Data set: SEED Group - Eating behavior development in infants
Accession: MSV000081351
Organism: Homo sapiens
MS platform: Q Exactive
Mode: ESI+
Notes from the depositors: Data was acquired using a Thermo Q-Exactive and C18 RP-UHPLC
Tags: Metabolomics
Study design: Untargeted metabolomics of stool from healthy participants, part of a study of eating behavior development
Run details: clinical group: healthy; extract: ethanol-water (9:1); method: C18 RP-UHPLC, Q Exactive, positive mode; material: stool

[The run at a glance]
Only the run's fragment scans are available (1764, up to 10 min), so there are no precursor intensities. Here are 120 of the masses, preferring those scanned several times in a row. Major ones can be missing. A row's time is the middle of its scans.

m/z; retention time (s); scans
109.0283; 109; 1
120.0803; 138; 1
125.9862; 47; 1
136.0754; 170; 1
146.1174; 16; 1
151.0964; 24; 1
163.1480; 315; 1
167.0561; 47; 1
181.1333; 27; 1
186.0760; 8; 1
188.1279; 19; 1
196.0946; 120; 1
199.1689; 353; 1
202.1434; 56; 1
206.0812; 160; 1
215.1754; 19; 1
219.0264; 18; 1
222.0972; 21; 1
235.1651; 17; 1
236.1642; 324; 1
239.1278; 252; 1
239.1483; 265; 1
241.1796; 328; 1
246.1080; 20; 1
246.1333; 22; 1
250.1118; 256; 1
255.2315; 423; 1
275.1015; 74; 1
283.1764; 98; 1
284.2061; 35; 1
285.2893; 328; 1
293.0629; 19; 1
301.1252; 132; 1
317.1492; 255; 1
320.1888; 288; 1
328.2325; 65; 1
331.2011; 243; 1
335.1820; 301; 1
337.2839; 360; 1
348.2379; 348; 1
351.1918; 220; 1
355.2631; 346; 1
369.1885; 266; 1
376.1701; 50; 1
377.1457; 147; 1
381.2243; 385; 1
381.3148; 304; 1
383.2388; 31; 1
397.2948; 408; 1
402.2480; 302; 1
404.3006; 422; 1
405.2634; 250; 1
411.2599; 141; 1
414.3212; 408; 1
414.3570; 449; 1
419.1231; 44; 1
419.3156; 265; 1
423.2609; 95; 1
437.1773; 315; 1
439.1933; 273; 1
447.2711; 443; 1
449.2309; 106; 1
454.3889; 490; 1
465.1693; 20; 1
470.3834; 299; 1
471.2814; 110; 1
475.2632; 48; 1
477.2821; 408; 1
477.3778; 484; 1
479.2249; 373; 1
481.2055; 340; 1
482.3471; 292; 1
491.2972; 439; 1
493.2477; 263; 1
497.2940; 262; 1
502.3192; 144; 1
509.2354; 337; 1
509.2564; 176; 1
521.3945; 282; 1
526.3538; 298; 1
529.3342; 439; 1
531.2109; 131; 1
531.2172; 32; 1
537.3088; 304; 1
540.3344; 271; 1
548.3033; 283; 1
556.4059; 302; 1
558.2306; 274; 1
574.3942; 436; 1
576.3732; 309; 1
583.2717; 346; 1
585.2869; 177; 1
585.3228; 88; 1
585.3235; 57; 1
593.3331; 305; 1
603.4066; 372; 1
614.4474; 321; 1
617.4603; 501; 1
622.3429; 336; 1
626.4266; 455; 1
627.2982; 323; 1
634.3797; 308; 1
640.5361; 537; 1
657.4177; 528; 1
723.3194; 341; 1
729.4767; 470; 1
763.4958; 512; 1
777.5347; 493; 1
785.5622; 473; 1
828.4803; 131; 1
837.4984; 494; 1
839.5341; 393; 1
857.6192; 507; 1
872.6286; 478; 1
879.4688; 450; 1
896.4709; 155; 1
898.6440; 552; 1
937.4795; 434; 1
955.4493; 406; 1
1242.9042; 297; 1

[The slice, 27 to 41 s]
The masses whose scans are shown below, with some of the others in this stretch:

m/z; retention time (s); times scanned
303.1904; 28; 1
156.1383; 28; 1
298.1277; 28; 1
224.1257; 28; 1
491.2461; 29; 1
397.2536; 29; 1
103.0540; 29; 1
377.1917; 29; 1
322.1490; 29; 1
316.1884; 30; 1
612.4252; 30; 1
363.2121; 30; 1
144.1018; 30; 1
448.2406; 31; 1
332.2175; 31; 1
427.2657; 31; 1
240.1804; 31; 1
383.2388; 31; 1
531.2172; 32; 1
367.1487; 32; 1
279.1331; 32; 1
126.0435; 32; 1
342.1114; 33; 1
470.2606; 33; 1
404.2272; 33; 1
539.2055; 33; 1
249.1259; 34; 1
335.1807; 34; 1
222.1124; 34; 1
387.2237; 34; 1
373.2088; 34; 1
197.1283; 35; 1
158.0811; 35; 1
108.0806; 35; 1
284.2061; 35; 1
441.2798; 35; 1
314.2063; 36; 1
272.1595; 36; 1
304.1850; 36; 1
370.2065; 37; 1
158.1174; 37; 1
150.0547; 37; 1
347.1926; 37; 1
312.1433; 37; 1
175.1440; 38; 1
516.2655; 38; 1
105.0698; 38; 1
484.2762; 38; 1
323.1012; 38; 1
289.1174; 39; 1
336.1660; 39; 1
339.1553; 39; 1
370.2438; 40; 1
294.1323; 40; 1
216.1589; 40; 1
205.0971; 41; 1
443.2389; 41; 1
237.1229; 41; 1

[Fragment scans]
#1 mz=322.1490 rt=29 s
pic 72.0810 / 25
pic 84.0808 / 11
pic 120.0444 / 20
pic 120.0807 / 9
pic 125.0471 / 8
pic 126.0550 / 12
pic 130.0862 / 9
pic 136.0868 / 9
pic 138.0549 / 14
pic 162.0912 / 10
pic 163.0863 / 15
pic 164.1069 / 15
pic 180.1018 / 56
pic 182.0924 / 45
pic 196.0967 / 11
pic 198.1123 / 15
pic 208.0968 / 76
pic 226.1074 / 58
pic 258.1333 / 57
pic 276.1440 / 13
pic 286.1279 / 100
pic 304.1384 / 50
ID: Likely formula C13H23NO8 ([M+H]+, ion C13H24NO8+).
Annotated peaks:
  72.0810 C4H10N+
  84.0808 C5H10N+
  120.0444 C7H6NO+
  120.0807 C8H10N+
  126.0550 C6H8NO2+
  130.0862 C6H12NO2+
  138.0549 C7H8NO2+
  162.0912 C10H12NO+
  164.1069 C10H14NO+
  180.1018 C10H14NO2+
  196.0967 C10H14NO3+
  198.1123 C10H16NO3+
  208.0968 C11H14NO3+
  226.1074 C11H16NO4+
  258.1333 C12H20NO5+
  276.1440 C12H22NO6+
  286.1279 C13H20NO6+
  304.1384 C13H22NO7+

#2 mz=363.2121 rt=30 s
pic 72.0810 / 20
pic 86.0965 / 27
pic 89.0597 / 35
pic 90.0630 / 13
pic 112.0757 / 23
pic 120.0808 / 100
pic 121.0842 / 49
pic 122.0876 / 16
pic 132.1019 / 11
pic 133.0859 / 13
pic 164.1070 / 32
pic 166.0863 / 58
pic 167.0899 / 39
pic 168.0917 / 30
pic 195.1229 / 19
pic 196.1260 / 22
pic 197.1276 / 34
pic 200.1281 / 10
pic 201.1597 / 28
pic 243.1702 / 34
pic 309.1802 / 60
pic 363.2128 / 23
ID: Likely formula C16H30N2O7 ([M+H]+, ion C16H31N2O7+). A better scan would help confirm this.
Annotated peaks:
  72.0810 C4H10N+
  86.0965 C5H12N+
  89.0597 C4H9O2+
  112.0757 C6H10NO+
  120.0808 C8H10N+
  132.1019 C6H14NO2+
  164.1070 C10H14NO+
  166.0863 C9H12NO2+
  195.1229 C8H19O5+
  197.1276 C10H17N2O2+
  200.1281 C10H18NO3+
  201.1597 C10H21N2O2+
  243.1702 C12H23N2O3+
  309.1802 C16H25N2O4+
  363.2128 C16H31N2O7+ (precursor)

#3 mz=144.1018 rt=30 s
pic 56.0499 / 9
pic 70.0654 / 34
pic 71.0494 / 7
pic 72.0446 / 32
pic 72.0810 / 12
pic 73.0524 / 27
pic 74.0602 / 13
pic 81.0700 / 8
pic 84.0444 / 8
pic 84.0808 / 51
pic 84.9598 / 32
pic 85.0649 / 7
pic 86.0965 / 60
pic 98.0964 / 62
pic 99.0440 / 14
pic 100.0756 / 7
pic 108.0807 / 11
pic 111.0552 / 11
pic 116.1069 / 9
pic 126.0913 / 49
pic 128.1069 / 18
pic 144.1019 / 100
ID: Ion formula C7H14NO2+; adduct and structure open.
Annotated peaks:
  56.0499 C3H6N+
  70.0654 C4H8N+
  71.0494 C4H7O+
  72.0446 C3H6NO+
  72.0810 C4H10N+
  74.0602 C3H8NO+
  81.0700 C6H9+
  84.0444 C4H6NO+
  84.0808 C5H10N+
  85.0649 C5H9O+
  86.0965 C5H12N+
  98.0964 C6H12N+
  99.0440 C5H7O2+
  100.0756 C5H10NO+
  108.0807 C7H10N+
  116.1069 C6H14NO+
  126.0913 C7H12NO+
  144.1019 C7H14NO2+ (precursor)

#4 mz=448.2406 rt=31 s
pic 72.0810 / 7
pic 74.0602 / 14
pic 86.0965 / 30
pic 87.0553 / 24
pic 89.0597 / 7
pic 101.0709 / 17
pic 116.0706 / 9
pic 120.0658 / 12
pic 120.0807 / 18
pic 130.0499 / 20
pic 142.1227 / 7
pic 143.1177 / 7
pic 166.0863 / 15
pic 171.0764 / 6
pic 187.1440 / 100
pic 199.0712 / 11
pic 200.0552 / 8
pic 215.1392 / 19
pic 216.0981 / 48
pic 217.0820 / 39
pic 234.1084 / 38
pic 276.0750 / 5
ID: Likely formula C18H33N5O8 ([M+H]+, ion C18H34N5O8+).
Annotated peaks:
  72.0810 C4H10N+
  74.0602 C3H8NO+
  86.0965 C5H12N+
  87.0553 C3H7N2O+
  101.0709 C4H9N2O+
  116.0706 C5H10NO2+
  120.0658 C4H10NO3+
  120.0807 C8H10N+
  130.0499 C5H8NO3+
  142.1227 C8H16NO+
  143.1177 C7H15N2O+
  166.0863 C9H12NO2+
  171.0764 C7H11N2O3+
  187.1440 C9H19N2O2+
  199.0712 C8H11N2O4+
  200.0552 C8H10NO5+
  215.1392 C10H19N2O3+
  216.0981 C8H14N3O4+
  217.0820 C8H13N2O5+
  234.1084 C8H16N3O5+
Possible structures for C18H33N5O8 [M+H]+ (probability):
  CCC(C)C(NC(=O)C(N)C(C)O)C(=O)NC(CC(N)=O)C(=O)NC(C(=O)O)C(C)O (in silico) (0.07)
  CC(C)CC(NC(=O)C(N)C(C)O)C(=O)NC(CC(N)=O)C(=O)NC(C(=O)O)C(C)O (in silico) (0.04)
  something else (0.89)

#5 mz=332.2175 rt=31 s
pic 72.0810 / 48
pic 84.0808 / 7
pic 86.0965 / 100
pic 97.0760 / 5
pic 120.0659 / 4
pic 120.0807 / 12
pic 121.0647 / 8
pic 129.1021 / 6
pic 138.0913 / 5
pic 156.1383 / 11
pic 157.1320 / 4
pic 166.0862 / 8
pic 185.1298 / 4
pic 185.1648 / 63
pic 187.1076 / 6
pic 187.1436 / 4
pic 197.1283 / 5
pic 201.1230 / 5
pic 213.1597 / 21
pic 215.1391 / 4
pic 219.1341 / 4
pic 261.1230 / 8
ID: Likely formula C15H29N3O5 ([M+H]+, ion C15H30N3O5+).
Annotated peaks:
  72.0810 C4H10N+
  84.0808 C5H10N+
  86.0965 C5H12N+
  97.0760 C5H9N2+
  120.0659 C4H10NO3+
  120.0807 C8H10N+
  121.0647 C8H9O+
  129.1021 C6H13N2O+
  138.0913 C8H12NO+
  156.1383 C9H18NO+
  166.0862 C9H12NO2+
  185.1648 C10H21N2O+
  187.1076 C8H15N2O3+
  187.1436 C9H19N2O2+
  197.1283 C10H17N2O2+
  201.1230 C9H17N2O3+
  213.1597 C11H21N2O2+
  215.1391 C10H19N2O3+
  219.1341 C9H19N2O4+
Possible structures for C15H29N3O5 [M+H]+ (probability):
  Leu-Val-Thr, CC(C)CC(N)C(=O)NC(C(=O)NC(C(=O)O)C(C)O)C(C)C (0.09)
  Ile-Val-Thr, CCC(C)C(N)C(=O)NC(C(=O)NC(C(=O)O)C(C)O)C(C)C (0.03)
  something else (0.88)

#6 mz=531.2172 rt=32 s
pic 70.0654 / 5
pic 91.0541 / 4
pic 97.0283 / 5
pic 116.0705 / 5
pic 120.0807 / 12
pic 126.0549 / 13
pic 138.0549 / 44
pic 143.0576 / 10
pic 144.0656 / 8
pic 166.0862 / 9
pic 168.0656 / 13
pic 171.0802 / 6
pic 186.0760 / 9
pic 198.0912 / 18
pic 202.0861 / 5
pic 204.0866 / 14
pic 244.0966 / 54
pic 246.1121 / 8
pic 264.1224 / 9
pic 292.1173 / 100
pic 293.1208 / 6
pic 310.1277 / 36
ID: Likely formula C23H34N2O12 ([M+H]+, ion C23H35N2O12+).
Annotated peaks:
  70.0654 C4H8N+
  91.0541 C7H7+
  97.0283 C5H5O2+
  116.0705 C5H10NO2+
  120.0807 C8H10N+
  126.0549 C6H8NO2+
  138.0549 C7H8NO2+
  144.0656 C6H10NO3+
  166.0862 C9H12NO2+
  168.0656 C8H10NO3+
  171.0802 C12H11O+
  186.0760 C8H12NO4+
  198.0912 C13H12NO+
  202.0861 C12H12NO2+
  204.0866 C8H14NO5+
  244.0966 C14H14NO3+
  246.1121 C14H16NO3+
  264.1224 C14H18NO4+
  292.1173 C15H18NO5+
  310.1277 C15H20NO6+

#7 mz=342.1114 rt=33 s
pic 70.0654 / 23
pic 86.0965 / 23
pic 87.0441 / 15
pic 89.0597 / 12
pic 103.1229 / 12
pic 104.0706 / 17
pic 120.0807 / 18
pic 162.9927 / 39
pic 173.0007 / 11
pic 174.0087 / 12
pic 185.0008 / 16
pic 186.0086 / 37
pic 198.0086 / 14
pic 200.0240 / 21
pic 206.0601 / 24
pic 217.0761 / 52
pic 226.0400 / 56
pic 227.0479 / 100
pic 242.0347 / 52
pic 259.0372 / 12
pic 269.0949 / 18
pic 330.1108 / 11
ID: Likely formula C14H19N3O5S ([M+H]+, ion C14H20N3O5S+).
Annotated peaks:
  70.0654 C4H8N+
  86.0965 C5H12N+
  87.0441 C4H7O2+
  89.0597 C4H9O2+
  103.1229 C5H15N2+
  104.0706 C4H10NO2+
  120.0807 C8H10N+
  173.0007 C5H5N2O3S+
  174.0087 C5H6N2O3S+•
  185.0008 C6H5N2O3S+
  186.0086 C6H6N2O3S+•
  198.0086 C7H6N2O3S+•
  206.0601 C6H12N3O3S+
  226.0400 C9H10N2O3S+•
  227.0479 C9H11N2O3S+
  242.0347 C9H10N2O4S+•
  259.0372 C9H11N2O5S+
  269.0949 C12H17N2O3S+

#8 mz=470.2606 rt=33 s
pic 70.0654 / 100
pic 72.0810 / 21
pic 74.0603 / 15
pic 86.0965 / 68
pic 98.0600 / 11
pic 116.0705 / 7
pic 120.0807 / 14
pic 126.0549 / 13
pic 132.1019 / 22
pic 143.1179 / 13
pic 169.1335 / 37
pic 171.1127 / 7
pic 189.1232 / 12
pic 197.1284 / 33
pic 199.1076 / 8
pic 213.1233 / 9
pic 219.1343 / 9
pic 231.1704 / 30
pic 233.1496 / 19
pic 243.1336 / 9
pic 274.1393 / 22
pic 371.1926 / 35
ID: Likely formula C21H35N5O7 ([M+H]+, ion C21H36N5O7+). Likely class: Polypeptides.
Annotated peaks:
  70.0654 C4H8N+
  72.0810 C4H10N+
  74.0603 C3H8NO+
  86.0965 C5H12N+
  98.0600 C5H8NO+
  116.0705 C5H10NO2+
  120.0807 C8H10N+
  126.0549 C6H8NO2+
  132.1019 C6H14NO2+
  143.1179 C7H15N2O+
  169.1335 C9H17N2O+
  171.1127 C8H15N2O2+
  189.1232 C8H17N2O3+
  197.1284 C10H17N2O2+
  199.1076 C9H15N2O3+
  213.1233 C10H17N2O3+
  219.1343 C9H19N2O4+
  231.1704 C11H23N2O3+
  233.1496 C10H21N2O4+
  243.1336 C11H19N2O4+
  274.1393 C11H20N3O5+
  371.1926 C16H27N4O6+
Possible structures for C21H35N5O7 [M+H]+ (probability):
  CC(C)C(N)C(=O)N1CCCC1C(=O)N1CCCC1C(=O)NC(C(=O)NCC(=O)O)C(C)O (in silico) (0.22)
  something else (0.78)

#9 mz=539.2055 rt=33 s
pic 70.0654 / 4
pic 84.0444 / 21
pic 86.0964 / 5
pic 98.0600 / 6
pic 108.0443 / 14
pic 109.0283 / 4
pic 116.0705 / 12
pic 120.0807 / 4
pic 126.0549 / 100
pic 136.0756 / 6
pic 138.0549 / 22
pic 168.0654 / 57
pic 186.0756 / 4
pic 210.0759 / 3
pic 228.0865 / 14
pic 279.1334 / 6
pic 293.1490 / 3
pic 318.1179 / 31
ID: Likely formula C21H34N2O14 ([M+H]+, ion C21H35N2O14+).
Annotated peaks:
  84.0444 C4H6NO+
  86.0964 C5H12N+
  98.0600 C5H8NO+
  108.0443 C6H6NO+
  116.0705 C5H10NO2+
  126.0549 C6H8NO2+
  136.0756 C8H10NO+
  138.0549 C7H8NO2+
  168.0654 C8H10NO3+
  186.0756 C8H12NO4+
  228.0865 C10H14NO5+
  279.1334 C14H19N2O4+
  318.1179 C13H20NO8+
Possible structures for C21H34N2O14 [M+H]+ (probability):
  (DAG)(NAM)-None, CC(=O)NC1C(OC2C(CO)OC(O)C(NC(C)=O)C2OC(C)C(=O)O)OC(COC(C)=O)C(O)C1O (0.12)
  CC(=O)NC1C(O)OC(CO)C(OC2OC(COC(C)=O)C(O)C(OC(C)C(=O)O)C2NC(C)=O)C1O (in silico) (0.08)
  (NAG)(DAM)-None, CC(=O)NC1C(OC2C(COC(C)=O)OC(O)C(NC(C)=O)C2OC(C)C(=O)O)OC(CO)C(O)C1O (0.05)
  something else (0.75)

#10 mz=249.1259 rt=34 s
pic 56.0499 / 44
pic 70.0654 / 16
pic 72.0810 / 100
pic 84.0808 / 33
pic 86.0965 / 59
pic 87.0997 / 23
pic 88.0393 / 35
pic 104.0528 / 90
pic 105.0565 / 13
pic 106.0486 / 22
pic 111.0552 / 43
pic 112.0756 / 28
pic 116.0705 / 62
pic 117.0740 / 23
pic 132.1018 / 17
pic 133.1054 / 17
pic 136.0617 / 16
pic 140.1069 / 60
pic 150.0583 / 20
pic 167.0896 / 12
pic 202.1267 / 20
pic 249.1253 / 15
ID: Likely formula C10H20N2O3S ([M+H]+, ion C10H21N2O3S+). Likely class: Carboxylic acids and derivatives.
Annotated peaks:
  56.0499 C3H6N+
  70.0654 C4H8N+
  72.0810 C4H10N+
  84.0808 C5H10N+
  86.0965 C5H12N+
  88.0393 C3H6NO2+
  104.0528 C4H10NS+
  111.0552 C5H7N2O+
  112.0756 C6H10NO+
  116.0705 C5H10NO2+
  132.1018 C6H14NO2+
  133.1054 C7H17S+
  140.1069 C8H14NO+
  150.0583 C5H12NO2S+
  249.1253 C10H21N2O3S+ (precursor)
Possible structures for C10H20N2O3S [M+H]+ (probability):
  met-val, CSCCC(N)C(=O)NC(C(=O)O)C(C)C (0.10)
  CSCCC(NC(=O)C(N)C(C)C)C(=O)O (0.05)
  something else (0.85)

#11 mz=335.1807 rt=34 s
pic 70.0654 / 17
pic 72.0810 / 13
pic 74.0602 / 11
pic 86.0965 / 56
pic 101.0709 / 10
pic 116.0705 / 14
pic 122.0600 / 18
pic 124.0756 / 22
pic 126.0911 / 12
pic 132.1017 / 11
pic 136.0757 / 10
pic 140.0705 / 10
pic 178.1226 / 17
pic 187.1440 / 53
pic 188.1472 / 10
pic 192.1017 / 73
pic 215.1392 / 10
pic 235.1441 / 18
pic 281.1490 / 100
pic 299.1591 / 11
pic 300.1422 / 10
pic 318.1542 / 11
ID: Best ion formula, uncertain: C14H27N2O7+.
Annotated peaks:
  70.0654 C4H8N+
  72.0810 C4H10N+
  74.0602 C3H8NO+
  86.0965 C5H12N+
  101.0709 C4H9N2O+
  116.0705 C5H10NO2+
  122.0600 C7H8NO+
  124.0756 C7H10NO+
  126.0911 C7H12NO+
  132.1017 C6H14NO2+
  136.0757 C8H10NO+
  140.0705 C7H10NO2+
  178.1226 C11H16NO+
  187.1440 C9H19N2O2+
  192.1017 C11H14NO2+
  215.1392 C10H19N2O3+
  235.1441 C13H19N2O2+
  281.1490 C14H21N2O4+
  299.1591 C14H23N2O5+
  318.1542 C14H24NO7+

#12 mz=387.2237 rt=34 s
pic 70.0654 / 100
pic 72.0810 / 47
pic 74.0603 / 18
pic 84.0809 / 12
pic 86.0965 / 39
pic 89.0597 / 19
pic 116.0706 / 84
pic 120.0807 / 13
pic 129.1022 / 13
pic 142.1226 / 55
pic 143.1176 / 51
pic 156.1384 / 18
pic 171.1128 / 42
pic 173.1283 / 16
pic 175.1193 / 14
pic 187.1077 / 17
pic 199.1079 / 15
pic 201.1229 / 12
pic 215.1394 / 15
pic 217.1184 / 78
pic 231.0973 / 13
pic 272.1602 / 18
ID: Likely formula C17H30N4O6 ([M+H]+, ion C17H31N4O6+). Likely class: Polypeptides.
Annotated peaks:
  70.0654 C4H8N+
  72.0810 C4H10N+
  74.0603 C3H8NO+
  84.0809 C5H10N+
  86.0965 C5H12N+
  89.0597 C4H9O2+
  116.0706 C5H10NO2+
  120.0807 C8H10N+
  129.1022 C6H13N2O+
  142.1226 C8H16NO+
  143.1176 C7H15N2O+
  156.1384 C9H18NO+
  171.1128 C8H15N2O2+
  173.1283 C8H17N2O2+
  175.1193 C6H15N4O2+
  187.1077 C8H15N2O3+
  199.1079 C9H15N2O3+
  201.1229 C9H17N2O3+
  215.1394 C10H19N2O3+
  217.1184 C9H17N2O4+
  231.0973 C9H15N2O5+
  272.1602 C12H22N3O4+
Possible structures for C17H30N4O6 [M+H]+ (probability):
  CCC(C)C(NC(=O)CN)C(=O)N1CCCC1C(=O)NC(C(=O)O)C(C)O (in silico) (0.07)
  CC(C)CC(NC(=O)CN)C(=O)N1CCCC1C(=O)NC(C(=O)O)C(C)O (in silico) (0.03)
  something else (0.90)

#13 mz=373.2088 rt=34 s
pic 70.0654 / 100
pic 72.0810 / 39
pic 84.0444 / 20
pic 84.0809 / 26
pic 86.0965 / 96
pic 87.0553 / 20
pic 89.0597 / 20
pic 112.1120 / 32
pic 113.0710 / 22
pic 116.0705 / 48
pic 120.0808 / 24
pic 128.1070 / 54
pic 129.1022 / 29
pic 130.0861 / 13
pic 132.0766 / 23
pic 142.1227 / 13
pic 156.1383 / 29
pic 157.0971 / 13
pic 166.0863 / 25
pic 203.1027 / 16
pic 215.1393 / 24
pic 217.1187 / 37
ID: Candidate ion formulas, none certain: C16H29N4O6+, score 0.47; C14H34N2O7P+, score 0.18. By mass alone: 157.0971 C7H13N2O2+, 156.1383 C9H18NO+, 142.1227 C8H16NO+, 130.0861 C6H12NO2+, 129.1022 C6H13N2O+, 128.1070 C7H14NO+, 120.0808 C8H10N+, 116.0705 C5H10NO2+, 113.0710 C5H9N2O+, 112.1120 C7H14N+, 89.0597 C4H9O2+, 87.0553 C3H7N2O+, 86.0965 C5H12N+, 84.0809 C5H10N+, 84.0444 C4H6NO+, 72.0810 C4H10N+, 70.0654 C4H8N+.

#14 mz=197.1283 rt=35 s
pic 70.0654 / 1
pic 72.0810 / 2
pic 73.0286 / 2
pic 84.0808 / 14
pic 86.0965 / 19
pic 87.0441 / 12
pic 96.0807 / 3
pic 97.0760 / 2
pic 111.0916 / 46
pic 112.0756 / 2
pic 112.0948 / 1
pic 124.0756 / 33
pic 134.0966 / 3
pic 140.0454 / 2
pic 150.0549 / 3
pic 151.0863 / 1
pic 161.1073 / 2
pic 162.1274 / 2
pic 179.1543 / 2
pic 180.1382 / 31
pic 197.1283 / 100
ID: Ion formula C10H17N2O2+; adduct and structure open.
Annotated peaks:
  84.0808 C5H10N+
  86.0965 C5H12N+
  87.0441 C4H7O2+
  96.0807 C6H10N+
  97.0760 C5H9N2+
  111.0916 C6H11N2+
  124.0756 C7H10NO+
  134.0966 C9H12N+
  197.1283 C10H17N2O2+ (precursor)

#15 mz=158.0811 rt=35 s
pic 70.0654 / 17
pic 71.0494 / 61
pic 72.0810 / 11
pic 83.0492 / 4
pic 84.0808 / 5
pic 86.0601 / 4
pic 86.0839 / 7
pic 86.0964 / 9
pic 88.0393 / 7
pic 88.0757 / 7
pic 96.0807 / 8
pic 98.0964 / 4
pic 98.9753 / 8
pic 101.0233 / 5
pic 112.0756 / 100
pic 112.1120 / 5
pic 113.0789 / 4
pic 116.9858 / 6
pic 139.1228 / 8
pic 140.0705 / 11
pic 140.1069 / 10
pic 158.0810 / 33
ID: Likely formula C7H11NO3 ([M+H]+, ion C7H12NO3+).
Annotated peaks:
  70.0654 C4H8N+
  71.0494 C4H7O+
  72.0810 C4H10N+
  83.0492 C5H7O+
  84.0808 C5H10N+
  86.0964 C5H12N+
  88.0393 C3H6NO2+
  88.0757 C4H10NO+
  96.0807 C6H10N+
  101.0233 C4H5O3+
  112.0756 C6H10NO+
  140.0705 C7H10NO2+
  158.0810 C7H12NO3+ (precursor)

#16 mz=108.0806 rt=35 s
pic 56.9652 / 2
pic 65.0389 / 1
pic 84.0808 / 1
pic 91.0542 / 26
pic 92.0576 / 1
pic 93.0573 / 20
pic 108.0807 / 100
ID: Likely formula C7H9N ([M+H]+, ion C7H10N+).
Annotated peaks:
  65.0389 C5H5+
  91.0542 C7H7+
  93.0573 C6H7N+•
  108.0807 C7H10N+ (precursor)
Possible structures for C7H9N [M+H]+ (probability):
  4-Methylaniline, Cc1ccc(N)cc1 (0.19)
  o-Toluidine, Cc1ccccc1N (0.15)
  something else (0.66)

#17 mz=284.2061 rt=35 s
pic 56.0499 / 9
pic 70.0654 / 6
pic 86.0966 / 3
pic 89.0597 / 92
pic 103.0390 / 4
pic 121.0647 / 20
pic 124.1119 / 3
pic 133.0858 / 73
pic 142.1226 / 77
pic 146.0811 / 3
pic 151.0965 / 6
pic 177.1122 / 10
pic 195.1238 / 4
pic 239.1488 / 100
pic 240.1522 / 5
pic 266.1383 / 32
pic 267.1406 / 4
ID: Ion formula C12H30NO6+; adduct and structure open.
Annotated peaks:
  89.0597 C4H9O2+
  103.0390 C4H7O3+
  121.0647 C8H9O+
  151.0965 C6H15O4+
  239.1488 C10H23O6+

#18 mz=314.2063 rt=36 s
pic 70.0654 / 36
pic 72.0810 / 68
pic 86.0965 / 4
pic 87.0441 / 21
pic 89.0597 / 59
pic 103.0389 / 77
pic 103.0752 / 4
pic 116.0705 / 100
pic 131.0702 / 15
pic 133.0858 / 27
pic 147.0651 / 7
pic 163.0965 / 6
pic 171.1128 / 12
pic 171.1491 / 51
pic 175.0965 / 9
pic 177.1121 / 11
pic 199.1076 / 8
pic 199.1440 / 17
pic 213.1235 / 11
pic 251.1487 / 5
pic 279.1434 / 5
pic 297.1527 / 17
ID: Best ion formula, uncertain: C15H28N3O4+. Another ion of the same compound would help confirm this.
Annotated peaks:
  70.0654 C4H8N+
  72.0810 C4H10N+
  86.0965 C5H12N+
  87.0441 C4H7O2+
  103.0389 C4H7O3+
  103.0752 C5H11O2+
  116.0705 C5H10NO2+
  131.0702 C6H11O3+
  147.0651 C6H11O4+
  163.0965 C7H15O4+
  171.1128 C8H15N2O2+
  171.1491 C9H19N2O+
  175.0965 C8H15O4+
  199.1076 C9H15N2O3+
  199.1440 C10H19N2O2+
  213.1235 C10H17N2O3+

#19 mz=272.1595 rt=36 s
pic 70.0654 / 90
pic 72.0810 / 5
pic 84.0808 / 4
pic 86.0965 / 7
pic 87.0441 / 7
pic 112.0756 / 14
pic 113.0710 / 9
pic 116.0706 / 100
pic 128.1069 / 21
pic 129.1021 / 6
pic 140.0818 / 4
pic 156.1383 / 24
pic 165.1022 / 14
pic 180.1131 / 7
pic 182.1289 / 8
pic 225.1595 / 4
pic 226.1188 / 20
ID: Likely formula C12H21N3O4 ([M+H]+, ion C12H22N3O4+). A better scan would help confirm this.
Annotated peaks:
  70.0654 C4H8N+
  72.0810 C4H10N+
  84.0808 C5H10N+
  86.0965 C5H12N+
  87.0441 C4H7O2+
  112.0756 C6H10NO+
  113.0710 C5H9N2O+
  116.0706 C5H10NO2+
  128.1069 C7H14NO+
  129.1021 C6H13N2O+
  156.1383 C9H18NO+
  165.1022 C9H13N2O+
  180.1131 C9H14N3O+
  182.1289 C9H16N3O+
  226.1188 C10H16N3O3+

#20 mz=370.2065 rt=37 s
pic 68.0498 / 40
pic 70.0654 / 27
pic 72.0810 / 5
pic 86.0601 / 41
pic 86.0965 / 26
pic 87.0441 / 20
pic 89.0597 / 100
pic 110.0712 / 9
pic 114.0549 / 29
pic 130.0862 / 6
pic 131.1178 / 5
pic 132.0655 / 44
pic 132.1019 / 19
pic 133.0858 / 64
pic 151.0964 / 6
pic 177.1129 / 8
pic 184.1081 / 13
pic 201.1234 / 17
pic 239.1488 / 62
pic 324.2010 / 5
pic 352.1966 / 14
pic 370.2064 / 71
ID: Likely formula C15H31NO9 ([M+H]+, ion C15H32NO9+). Likely class: Carboxylic acids and derivatives.
Annotated peaks:
  68.0498 C4H6N+
  70.0654 C4H8N+
  72.0810 C4H10N+
  86.0601 C4H8NO+
  86.0965 C5H12N+
  87.0441 C4H7O2+
  89.0597 C4H9O2+
  114.0549 C5H8NO2+
  130.0862 C6H12NO2+
  132.0655 C5H10NO3+
  132.1019 C6H14NO2+
  151.0964 C6H15O4+
  177.1129 C8H17O4+
  239.1488 C10H23O6+
  324.2010 C14H30NO7+
  352.1966 C15H30NO8+
  370.2064 C15H32NO9+ (precursor)

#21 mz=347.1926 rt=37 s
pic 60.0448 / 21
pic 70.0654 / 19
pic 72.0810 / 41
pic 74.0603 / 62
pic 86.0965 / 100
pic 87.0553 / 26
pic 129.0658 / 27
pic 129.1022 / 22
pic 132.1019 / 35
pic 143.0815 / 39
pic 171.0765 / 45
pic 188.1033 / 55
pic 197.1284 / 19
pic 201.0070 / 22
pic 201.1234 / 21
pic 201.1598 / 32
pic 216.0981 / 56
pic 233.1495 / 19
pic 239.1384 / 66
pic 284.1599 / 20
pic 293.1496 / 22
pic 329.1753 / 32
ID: Likely formula C14H26N4O6 ([M+H]+, ion C14H27N4O6+).
Annotated peaks:
  60.0448 C2H6NO+
  70.0654 C4H8N+
  72.0810 C4H10N+
  74.0603 C3H8NO+
  86.0965 C5H12N+
  87.0553 C3H7N2O+
  129.0658 C5H9N2O2+
  129.1022 C6H13N2O+
  132.1019 C6H14NO2+
  143.0815 C6H11N2O2+
  171.0765 C7H11N2O3+
  188.1033 C7H14N3O3+
  197.1284 C10H17N2O2+
  201.1234 C9H17N2O3+
  201.1598 C10H21N2O2+
  216.0981 C8H14N3O4+
  233.1495 C10H21N2O4+
  239.1384 C12H19N2O3+
  284.1599 C13H22N3O4+

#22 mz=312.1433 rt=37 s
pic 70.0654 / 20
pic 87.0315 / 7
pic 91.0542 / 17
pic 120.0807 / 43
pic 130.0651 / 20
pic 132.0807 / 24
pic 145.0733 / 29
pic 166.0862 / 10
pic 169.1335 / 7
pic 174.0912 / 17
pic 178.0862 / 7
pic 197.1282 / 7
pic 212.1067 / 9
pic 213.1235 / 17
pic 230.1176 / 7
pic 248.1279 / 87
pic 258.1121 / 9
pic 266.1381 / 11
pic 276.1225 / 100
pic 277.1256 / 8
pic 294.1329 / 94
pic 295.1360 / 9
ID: Likely formula C15H21NO6 ([M+H]+, ion C15H22NO6+).
Annotated peaks:
  70.0654 C4H8N+
  91.0542 C7H7+
  120.0807 C8H10N+
  130.0651 C9H8N+
  132.0807 C9H10N+
  166.0862 C9H12NO2+
  174.0912 C11H12NO+
  178.0862 C10H12NO2+
  212.1067 C14H14NO+
  230.1176 C14H16NO2+
  248.1279 C14H18NO3+
  258.1121 C15H16NO3+
  266.1381 C14H20NO4+
  276.1225 C15H18NO4+
  294.1329 C15H20NO5+
Possible structures for C15H21NO6 [M+H]+ (probability):
  CC1OC(O)(CNC(Cc2ccccc2)C(=O)O)C(O)C1O (in silico) (0.13)
  something else (0.87)

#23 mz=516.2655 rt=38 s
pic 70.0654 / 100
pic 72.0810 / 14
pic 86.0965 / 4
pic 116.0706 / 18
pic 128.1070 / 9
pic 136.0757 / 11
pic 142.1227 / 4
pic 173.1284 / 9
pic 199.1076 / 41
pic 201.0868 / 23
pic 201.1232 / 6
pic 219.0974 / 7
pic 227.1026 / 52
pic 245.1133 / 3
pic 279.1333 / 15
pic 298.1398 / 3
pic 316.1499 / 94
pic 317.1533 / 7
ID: Candidate ion formulas, none certain: C22H38N5O9+, score 0.09. By mass alone: 173.1284 C8H17N2O2+, 136.0757 C8H10NO+, 128.1070 C7H14NO+, 116.0706 C5H10NO2+, 72.0810 C4H10N+, 70.0654 C4H8N+.

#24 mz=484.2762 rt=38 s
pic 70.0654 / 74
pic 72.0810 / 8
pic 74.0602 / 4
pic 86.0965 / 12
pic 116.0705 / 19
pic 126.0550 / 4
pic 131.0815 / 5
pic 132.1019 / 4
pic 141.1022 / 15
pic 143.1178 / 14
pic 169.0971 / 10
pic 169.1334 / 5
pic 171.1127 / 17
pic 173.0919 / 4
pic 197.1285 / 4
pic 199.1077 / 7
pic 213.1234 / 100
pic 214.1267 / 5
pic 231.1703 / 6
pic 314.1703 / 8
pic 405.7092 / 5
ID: Likely formula C22H37N5O7 ([M+H]+, ion C22H38N5O7+).
Annotated peaks:
  70.0654 C4H8N+
  72.0810 C4H10N+
  74.0602 C3H8NO+
  86.0965 C5H12N+
  116.0705 C5H10NO2+
  126.0550 C6H8NO2+
  131.0815 C5H11N2O2+
  132.1019 C6H14NO2+
  141.1022 C7H13N2O+
  143.1178 C7H15N2O+
  169.0971 C8H13N2O2+
  169.1334 C9H17N2O+
  171.1127 C8H15N2O2+
  173.0919 C7H13N2O3+
  199.1077 C9H15N2O3+
  213.1234 C10H17N2O3+
  231.1703 C11H23N2O3+
  314.1703 C14H24N3O5+
Possible structures for C22H37N5O7 [M+H]+ (probability):
  CC(N)C(=O)NC(C(=O)NC(C(=O)N1CCCC1C(=O)N1CCCC1C(=O)O)C(C)O)C(C)C (in silico) (0.16)
  something else (0.84)

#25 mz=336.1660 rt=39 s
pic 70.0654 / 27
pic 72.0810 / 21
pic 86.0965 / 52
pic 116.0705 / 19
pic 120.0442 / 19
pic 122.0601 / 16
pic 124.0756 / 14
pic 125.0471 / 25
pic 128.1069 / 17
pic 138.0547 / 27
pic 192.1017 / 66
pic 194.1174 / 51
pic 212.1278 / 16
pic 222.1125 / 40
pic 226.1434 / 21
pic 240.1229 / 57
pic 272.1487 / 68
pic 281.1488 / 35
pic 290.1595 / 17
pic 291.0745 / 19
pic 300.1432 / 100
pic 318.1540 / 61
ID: Likely formula C14H25NO8 ([M+H]+, ion C14H26NO8+).
Annotated peaks:
  70.0654 C4H8N+
  72.0810 C4H10N+
  86.0965 C5H12N+
  116.0705 C5H10NO2+
  120.0442 C7H6NO+
  122.0601 C7H8NO+
  124.0756 C7H10NO+
  125.0471 C6H7NO2+•
  128.1069 C7H14NO+
  138.0547 C7H8NO2+
  192.1017 C11H14NO2+
  194.1174 C11H16NO2+
  212.1278 C11H18NO3+
  222.1125 C12H16NO3+
  226.1434 C12H20NO3+
  240.1229 C12H18NO4+
  272.1487 C13H22NO5+
  290.1595 C13H24NO6+
  300.1432 C14H22NO6+
  318.1540 C14H24NO7+

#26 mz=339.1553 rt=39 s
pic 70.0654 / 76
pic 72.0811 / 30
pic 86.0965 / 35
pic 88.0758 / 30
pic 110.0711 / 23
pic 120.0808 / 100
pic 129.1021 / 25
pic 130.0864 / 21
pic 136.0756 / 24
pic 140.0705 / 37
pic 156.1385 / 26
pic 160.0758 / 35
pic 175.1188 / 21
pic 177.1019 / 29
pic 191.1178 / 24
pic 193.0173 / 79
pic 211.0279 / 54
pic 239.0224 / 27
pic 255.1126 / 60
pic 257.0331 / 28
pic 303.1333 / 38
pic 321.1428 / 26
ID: Mass differences fit 2 H2O to 303.1333, C6H10O5 to 177.1019, C8H13NO5 to 136.0756. By mass alone: 156.1385 C9H18NO+, 140.0705 C7H10NO2+, 136.0756 C8H10NO+, 130.0864 C6H12NO2+, 129.1021 C6H13N2O+, 120.0808 C8H10N+, 110.0711 C5H8N3+, 88.0758 C4H10NO+, 86.0965 C5H12N+, 72.0811 C4H10N+, 70.0654 C4H8N+.

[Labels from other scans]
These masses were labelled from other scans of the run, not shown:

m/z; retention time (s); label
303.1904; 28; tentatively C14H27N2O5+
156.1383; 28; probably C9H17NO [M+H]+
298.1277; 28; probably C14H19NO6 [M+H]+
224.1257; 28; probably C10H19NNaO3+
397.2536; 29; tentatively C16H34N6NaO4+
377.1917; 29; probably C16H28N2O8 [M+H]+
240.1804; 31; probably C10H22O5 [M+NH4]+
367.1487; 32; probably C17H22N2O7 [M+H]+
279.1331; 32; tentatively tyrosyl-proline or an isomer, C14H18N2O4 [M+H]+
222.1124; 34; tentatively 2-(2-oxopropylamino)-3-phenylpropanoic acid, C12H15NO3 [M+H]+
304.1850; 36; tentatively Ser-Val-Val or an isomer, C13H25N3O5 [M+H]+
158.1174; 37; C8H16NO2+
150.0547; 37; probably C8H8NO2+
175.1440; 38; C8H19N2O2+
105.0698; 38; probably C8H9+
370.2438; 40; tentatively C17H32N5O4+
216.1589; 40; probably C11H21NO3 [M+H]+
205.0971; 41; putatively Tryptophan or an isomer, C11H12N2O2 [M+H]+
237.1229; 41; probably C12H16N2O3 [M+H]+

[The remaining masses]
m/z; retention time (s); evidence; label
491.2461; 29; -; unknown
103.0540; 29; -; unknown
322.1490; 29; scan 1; probably C13H23NO8 [M+H]+
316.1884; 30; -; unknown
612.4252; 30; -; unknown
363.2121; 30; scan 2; probably C16H30N2O7 [M+H]+
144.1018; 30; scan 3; C7H14NO2+
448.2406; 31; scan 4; probably C18H33N5O8 [M+H]+
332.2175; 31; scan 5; probably C15H29N3O5 [M+H]+
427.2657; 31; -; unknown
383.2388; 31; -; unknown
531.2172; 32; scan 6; probably C23H34N2O12 [M+H]+
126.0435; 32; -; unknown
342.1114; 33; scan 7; probably C14H19N3O5S [M+H]+
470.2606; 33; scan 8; probably C21H35N5O7 [M+H]+
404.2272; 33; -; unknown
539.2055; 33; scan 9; probably C21H34N2O14 [M+H]+
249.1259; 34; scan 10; probably C10H20N2O3S [M+H]+
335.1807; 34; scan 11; tentatively C14H27N2O7+
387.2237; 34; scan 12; probably C17H30N4O6 [M+H]+
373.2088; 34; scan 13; unknown
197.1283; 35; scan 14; C10H17N2O2+
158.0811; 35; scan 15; probably C7H11NO3 [M+H]+
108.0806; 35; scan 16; probably C7H9N [M+H]+
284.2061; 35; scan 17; C12H30NO6+
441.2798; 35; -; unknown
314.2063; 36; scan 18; tentatively C15H28N3O4+
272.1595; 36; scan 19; probably C12H21N3O4 [M+H]+
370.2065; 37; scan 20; probably C15H31NO9 [M+H]+
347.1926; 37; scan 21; probably C14H26N4O6 [M+H]+
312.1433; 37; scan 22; probably C15H21NO6 [M+H]+
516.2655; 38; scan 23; unknown
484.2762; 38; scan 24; probably C22H37N5O7 [M+H]+
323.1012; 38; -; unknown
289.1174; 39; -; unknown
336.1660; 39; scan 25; probably C14H25NO8 [M+H]+
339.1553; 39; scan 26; unknown
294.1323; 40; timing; probably [M+H-H2O]+ of the molecule that gives 312.1433 (C15H21NO6)
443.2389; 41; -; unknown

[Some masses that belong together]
- At 37 s, 2 masses probably come from one molecule, C15H21NO6: 312.1433 [M+H]+ and 294.1323 [M+H-H2O]+.